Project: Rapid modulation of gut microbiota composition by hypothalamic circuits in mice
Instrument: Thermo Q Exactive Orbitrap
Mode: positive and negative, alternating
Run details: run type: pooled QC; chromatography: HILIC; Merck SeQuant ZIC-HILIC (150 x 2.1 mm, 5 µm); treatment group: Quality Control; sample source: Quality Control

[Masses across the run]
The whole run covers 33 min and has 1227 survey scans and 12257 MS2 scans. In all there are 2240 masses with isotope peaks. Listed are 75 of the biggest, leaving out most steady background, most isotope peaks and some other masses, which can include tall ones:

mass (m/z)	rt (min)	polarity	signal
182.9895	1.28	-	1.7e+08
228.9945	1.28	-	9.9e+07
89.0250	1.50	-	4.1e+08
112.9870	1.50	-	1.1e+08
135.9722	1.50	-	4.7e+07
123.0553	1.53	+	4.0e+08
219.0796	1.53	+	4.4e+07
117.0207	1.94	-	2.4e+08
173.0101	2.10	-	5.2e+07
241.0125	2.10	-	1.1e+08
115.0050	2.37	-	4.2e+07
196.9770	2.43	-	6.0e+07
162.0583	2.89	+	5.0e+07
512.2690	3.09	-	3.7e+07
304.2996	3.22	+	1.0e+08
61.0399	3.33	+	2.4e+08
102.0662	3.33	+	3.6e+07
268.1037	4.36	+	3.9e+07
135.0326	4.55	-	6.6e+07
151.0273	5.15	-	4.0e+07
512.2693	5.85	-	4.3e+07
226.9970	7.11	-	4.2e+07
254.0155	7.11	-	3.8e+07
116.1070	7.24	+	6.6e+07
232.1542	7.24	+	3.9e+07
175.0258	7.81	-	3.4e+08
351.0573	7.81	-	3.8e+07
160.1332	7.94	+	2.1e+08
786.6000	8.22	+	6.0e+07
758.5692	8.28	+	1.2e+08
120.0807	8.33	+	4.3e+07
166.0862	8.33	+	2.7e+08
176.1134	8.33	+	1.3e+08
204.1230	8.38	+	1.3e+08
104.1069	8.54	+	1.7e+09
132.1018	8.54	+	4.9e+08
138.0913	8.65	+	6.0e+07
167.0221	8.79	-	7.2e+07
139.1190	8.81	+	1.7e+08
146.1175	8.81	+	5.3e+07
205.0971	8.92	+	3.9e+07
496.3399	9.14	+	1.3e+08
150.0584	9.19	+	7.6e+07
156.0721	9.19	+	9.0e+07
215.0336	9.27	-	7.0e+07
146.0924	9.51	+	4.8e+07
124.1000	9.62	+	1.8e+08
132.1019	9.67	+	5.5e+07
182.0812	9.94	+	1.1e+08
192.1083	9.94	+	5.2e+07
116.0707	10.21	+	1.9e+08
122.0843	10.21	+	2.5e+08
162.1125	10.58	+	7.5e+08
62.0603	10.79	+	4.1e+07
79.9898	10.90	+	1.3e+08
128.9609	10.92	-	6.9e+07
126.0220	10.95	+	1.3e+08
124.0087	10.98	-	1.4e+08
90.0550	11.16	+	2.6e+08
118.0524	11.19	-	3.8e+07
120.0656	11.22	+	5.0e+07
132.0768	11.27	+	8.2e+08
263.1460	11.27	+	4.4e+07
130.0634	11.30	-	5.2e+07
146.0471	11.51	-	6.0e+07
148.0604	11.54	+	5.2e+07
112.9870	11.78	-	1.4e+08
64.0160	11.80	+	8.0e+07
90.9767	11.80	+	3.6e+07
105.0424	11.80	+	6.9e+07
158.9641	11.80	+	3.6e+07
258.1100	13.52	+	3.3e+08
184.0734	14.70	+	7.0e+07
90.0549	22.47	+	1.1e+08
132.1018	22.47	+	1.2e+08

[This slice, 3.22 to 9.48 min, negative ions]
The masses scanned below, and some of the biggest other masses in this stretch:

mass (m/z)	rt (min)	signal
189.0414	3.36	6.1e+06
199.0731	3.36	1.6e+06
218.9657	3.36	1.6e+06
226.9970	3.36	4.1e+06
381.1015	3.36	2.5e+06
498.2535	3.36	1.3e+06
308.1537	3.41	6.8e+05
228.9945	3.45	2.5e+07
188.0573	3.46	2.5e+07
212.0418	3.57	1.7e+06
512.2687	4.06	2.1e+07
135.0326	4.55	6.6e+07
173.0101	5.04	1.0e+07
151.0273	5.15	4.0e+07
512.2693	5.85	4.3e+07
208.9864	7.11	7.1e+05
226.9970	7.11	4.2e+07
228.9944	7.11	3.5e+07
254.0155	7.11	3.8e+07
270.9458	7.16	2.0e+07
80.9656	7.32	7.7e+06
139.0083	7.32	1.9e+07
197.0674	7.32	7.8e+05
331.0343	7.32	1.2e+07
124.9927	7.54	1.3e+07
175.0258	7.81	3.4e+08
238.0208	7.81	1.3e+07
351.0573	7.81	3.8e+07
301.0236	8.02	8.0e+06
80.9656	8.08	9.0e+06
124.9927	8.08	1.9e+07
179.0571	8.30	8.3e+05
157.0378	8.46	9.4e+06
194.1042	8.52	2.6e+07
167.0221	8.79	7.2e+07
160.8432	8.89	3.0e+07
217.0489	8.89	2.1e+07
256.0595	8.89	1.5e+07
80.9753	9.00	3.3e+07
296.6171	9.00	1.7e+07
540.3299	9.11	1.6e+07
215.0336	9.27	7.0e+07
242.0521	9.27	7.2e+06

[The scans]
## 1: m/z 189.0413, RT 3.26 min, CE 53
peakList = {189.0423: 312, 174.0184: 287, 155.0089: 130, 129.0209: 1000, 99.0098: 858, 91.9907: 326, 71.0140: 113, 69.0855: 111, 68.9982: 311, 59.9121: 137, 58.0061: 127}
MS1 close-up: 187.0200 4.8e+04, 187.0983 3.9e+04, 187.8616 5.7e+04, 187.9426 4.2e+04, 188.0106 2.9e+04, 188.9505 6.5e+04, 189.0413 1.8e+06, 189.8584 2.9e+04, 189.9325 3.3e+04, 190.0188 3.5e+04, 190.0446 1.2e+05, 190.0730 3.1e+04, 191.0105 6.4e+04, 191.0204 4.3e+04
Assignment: Precursor loses C2H4O2 to 129.0209.

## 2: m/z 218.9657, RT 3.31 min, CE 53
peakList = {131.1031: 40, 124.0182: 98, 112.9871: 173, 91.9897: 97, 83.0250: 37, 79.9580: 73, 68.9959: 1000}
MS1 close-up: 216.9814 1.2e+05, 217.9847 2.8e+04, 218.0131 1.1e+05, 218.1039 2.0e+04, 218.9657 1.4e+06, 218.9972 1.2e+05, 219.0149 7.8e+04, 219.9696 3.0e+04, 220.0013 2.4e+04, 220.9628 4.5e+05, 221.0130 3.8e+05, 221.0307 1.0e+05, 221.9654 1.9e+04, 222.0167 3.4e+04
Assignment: Ion formula probably C3H2ClF6O2-. Estimated probability 0.84.
Annotated peaks:
- 68.9959 CF3-

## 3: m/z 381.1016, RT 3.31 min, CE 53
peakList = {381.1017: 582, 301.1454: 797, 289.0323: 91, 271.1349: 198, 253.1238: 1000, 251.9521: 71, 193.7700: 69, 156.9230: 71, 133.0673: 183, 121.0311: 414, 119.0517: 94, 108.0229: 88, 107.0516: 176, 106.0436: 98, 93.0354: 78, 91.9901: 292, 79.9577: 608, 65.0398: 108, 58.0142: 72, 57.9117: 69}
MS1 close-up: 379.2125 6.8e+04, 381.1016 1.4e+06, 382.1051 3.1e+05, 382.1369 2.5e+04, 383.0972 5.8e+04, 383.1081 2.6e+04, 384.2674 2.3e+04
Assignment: [M-H]- of C18H22O7S; best candidate, uncertain: Enterodiol sulfate, O=S(=O)(O)Oc1cccc(CC(CO)C(CO)Cc2cccc(O)c2)c1. Estimated probability 0.54.
Annotated peaks:
- 381.1017 C18H21O7S- (precursor)
- 301.1454 C18H21O4- (loss of SO3)
- 271.1349 C17H19O3-
- 253.1238 C17H17O2-
- 93.0354 C6H5O-
- 65.0398 C5H5-
Ranked candidates for C18H22O7S [M-H]-:
- Enterodiol sulfate, O=S(=O)(O)Oc1cccc(CC(CO)C(CO)Cc2cccc(O)c2)c1 0.54
- none of these 0.46

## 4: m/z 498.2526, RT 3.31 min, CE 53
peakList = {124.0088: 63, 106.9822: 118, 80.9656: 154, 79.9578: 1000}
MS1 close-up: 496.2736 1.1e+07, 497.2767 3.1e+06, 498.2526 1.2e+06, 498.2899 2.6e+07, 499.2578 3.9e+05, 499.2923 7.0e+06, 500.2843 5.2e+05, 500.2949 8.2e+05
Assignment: C25H40NO7S-; most likely C25H41NO7S as [M-H]-. No structure assigned. Estimated probability 0.72. The spectrum may be mixed.
Annotated peaks:
- 80.9656 HO3S-
Ranked candidates for C25H41NO7S [M-H]-:
- CC(CC(=O)NCCS(=O)(=O)O)C1CCC2C3C(=O)CC4CC(O)CCC4(C)C3CC(O)C12C (in silico) 0.12
- none of these 0.88

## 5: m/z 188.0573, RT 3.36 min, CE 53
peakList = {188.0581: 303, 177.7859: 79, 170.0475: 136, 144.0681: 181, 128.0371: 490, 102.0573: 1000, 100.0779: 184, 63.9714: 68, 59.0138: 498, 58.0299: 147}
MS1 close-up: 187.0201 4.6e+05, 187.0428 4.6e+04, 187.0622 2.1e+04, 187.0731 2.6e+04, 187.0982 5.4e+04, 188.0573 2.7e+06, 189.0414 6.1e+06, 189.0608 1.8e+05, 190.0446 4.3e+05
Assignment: Precursor loses CO2 to 144.0681, C2H4O2 to 128.0371, C3H2O3 to 102.0573, C5H7NO3 to 59.0138.

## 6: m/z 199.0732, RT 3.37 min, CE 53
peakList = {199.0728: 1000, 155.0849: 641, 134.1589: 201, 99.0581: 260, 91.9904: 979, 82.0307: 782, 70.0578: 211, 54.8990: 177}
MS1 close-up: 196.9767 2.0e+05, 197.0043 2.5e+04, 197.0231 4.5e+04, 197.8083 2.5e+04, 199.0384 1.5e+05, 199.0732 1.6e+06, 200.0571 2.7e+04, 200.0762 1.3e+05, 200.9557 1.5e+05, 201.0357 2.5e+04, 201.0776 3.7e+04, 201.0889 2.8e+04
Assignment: Tentatively 2-[[(2S)-5-oxopyrrolidine-2-carbonyl]amino]propanoic acid, CC(NC(=O)C1CCC(=O)N1)C(=O)O or a related isomer (C8H12N2O4, [M-H]-). This scan alone may not settle the call. Estimated probability 0.64.
Annotated peaks:
- 199.0728 C8H11N2O4- (precursor)
- 82.0307 C4H4NO-

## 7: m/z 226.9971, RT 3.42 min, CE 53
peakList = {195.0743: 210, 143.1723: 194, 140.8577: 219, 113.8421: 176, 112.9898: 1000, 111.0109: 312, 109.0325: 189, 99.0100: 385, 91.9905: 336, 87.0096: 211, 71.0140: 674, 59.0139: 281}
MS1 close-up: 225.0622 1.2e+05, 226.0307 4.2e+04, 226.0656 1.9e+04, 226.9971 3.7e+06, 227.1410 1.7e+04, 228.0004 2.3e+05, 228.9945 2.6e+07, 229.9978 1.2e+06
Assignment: Probably not a sample metabolite as such: magnesium adduct ion, MgC8H8O4Cl-. Estimated probability 0.55.

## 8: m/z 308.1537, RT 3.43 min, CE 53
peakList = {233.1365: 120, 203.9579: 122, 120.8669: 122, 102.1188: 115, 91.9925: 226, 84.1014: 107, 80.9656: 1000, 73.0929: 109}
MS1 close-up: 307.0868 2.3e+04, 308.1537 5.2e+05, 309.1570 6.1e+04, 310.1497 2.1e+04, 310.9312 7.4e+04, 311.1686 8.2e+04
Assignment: C13H26NO5S-; most likely C13H27NO5S as [M-H]-. No structure assigned. This scan alone may not settle the call. Estimated probability 0.91.
Annotated peaks:
- 80.9656 HO3S-

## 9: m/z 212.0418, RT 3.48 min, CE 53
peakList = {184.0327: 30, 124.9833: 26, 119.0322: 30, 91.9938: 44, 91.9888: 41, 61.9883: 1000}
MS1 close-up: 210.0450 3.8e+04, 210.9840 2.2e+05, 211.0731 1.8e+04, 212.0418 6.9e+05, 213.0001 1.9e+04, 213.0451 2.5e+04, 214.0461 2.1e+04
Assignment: Formula candidates: C6H14NO3S2-, score 0.38.

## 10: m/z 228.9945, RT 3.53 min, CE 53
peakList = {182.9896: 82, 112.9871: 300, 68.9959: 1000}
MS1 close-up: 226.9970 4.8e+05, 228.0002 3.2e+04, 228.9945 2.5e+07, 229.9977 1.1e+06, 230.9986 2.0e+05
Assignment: Ion formula probably C4H3F6O4-. Estimated probability 0.84.
Annotated peaks:
- 182.9896 C3HF6O2- (loss of CH2O2)
- 68.9959 CF3-

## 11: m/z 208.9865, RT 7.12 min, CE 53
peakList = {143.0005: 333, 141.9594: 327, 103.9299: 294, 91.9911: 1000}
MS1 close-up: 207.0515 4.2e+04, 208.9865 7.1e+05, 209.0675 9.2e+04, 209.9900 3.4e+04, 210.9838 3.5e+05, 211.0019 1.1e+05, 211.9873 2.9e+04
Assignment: Ion formula probably C6H6ClO6-. This ion alone may not settle the call. Estimated probability 0.60.

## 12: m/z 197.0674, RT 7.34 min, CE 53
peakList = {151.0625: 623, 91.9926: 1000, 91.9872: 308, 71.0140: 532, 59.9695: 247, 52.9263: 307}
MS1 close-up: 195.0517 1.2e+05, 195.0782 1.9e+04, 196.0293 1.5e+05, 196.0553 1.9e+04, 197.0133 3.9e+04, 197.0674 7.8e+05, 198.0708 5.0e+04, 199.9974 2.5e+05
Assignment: Precursor loses CH2O2 to 151.0625.

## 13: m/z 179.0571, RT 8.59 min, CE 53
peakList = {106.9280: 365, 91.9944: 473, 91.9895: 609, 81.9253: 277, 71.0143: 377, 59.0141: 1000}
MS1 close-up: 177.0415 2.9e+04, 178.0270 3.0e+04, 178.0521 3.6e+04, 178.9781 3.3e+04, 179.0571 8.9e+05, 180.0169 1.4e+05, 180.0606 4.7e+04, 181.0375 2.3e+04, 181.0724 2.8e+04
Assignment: Ion formula probably C6H11O6-.

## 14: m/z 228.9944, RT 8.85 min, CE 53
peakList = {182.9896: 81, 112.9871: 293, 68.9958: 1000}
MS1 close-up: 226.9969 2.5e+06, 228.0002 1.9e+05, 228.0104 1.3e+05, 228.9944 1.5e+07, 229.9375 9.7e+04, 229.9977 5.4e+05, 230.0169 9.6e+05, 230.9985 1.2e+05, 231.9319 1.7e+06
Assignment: Ion formula probably C4H3F6O4-. Estimated probability 0.84.
Annotated peaks:
- 182.9896 C3HF6O2- (loss of CH2O2)
- 68.9958 CF3-

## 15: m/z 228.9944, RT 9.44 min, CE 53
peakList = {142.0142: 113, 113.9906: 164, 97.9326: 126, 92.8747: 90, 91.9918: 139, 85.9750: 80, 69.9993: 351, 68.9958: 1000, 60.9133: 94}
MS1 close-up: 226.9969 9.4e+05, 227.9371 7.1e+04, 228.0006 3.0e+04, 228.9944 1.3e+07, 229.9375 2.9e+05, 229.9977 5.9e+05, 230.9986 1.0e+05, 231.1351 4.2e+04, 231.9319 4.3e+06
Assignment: Ion formula probably C4H3F6O4-. This scan alone may not settle the call. Estimated probability 0.82.
Annotated peaks:
- 68.9958 CF3-

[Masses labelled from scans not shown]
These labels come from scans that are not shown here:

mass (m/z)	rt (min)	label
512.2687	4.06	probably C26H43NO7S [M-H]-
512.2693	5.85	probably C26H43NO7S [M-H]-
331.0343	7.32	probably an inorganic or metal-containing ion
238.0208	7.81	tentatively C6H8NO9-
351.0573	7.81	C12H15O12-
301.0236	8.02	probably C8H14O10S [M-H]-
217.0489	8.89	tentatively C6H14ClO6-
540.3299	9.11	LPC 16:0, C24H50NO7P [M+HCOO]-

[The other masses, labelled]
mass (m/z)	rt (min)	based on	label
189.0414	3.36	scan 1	unassigned
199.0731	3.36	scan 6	tentatively 2-[[(2S)-5-oxopyrrolidine-2-carbonyl]amino]propanoic acid or an isomer, C8H12N2O4 [M-H]-
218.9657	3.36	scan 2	tentatively C3H2ClF6O2-
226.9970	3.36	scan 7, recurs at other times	probably a magnesium adduct ion (perhaps background, or a peak's tail)
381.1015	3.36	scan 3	tentatively Enterodiol sulfate, C18H22O7S [M-H]-
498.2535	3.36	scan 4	probably C25H41NO7S [M-H]- (the spectrum may be mixed)
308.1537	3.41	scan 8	probably C13H27NO5S [M-H]-
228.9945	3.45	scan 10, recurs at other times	tentatively C4H3F6O4- (perhaps background, or a peak's tail)
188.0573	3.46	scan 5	unassigned
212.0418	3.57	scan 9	unassigned
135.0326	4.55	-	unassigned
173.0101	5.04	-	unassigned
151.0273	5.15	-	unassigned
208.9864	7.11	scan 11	tentatively C6H6ClO6-
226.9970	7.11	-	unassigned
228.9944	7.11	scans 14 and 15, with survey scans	probably an isotope peak of 226.9970, and not the ion that its scan alone suggests
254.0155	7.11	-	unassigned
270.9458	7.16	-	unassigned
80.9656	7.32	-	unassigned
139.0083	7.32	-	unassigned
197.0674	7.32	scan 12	unassigned
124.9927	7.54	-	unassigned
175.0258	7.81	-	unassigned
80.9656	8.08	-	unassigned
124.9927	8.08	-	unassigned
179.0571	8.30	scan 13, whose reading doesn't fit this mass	unassigned
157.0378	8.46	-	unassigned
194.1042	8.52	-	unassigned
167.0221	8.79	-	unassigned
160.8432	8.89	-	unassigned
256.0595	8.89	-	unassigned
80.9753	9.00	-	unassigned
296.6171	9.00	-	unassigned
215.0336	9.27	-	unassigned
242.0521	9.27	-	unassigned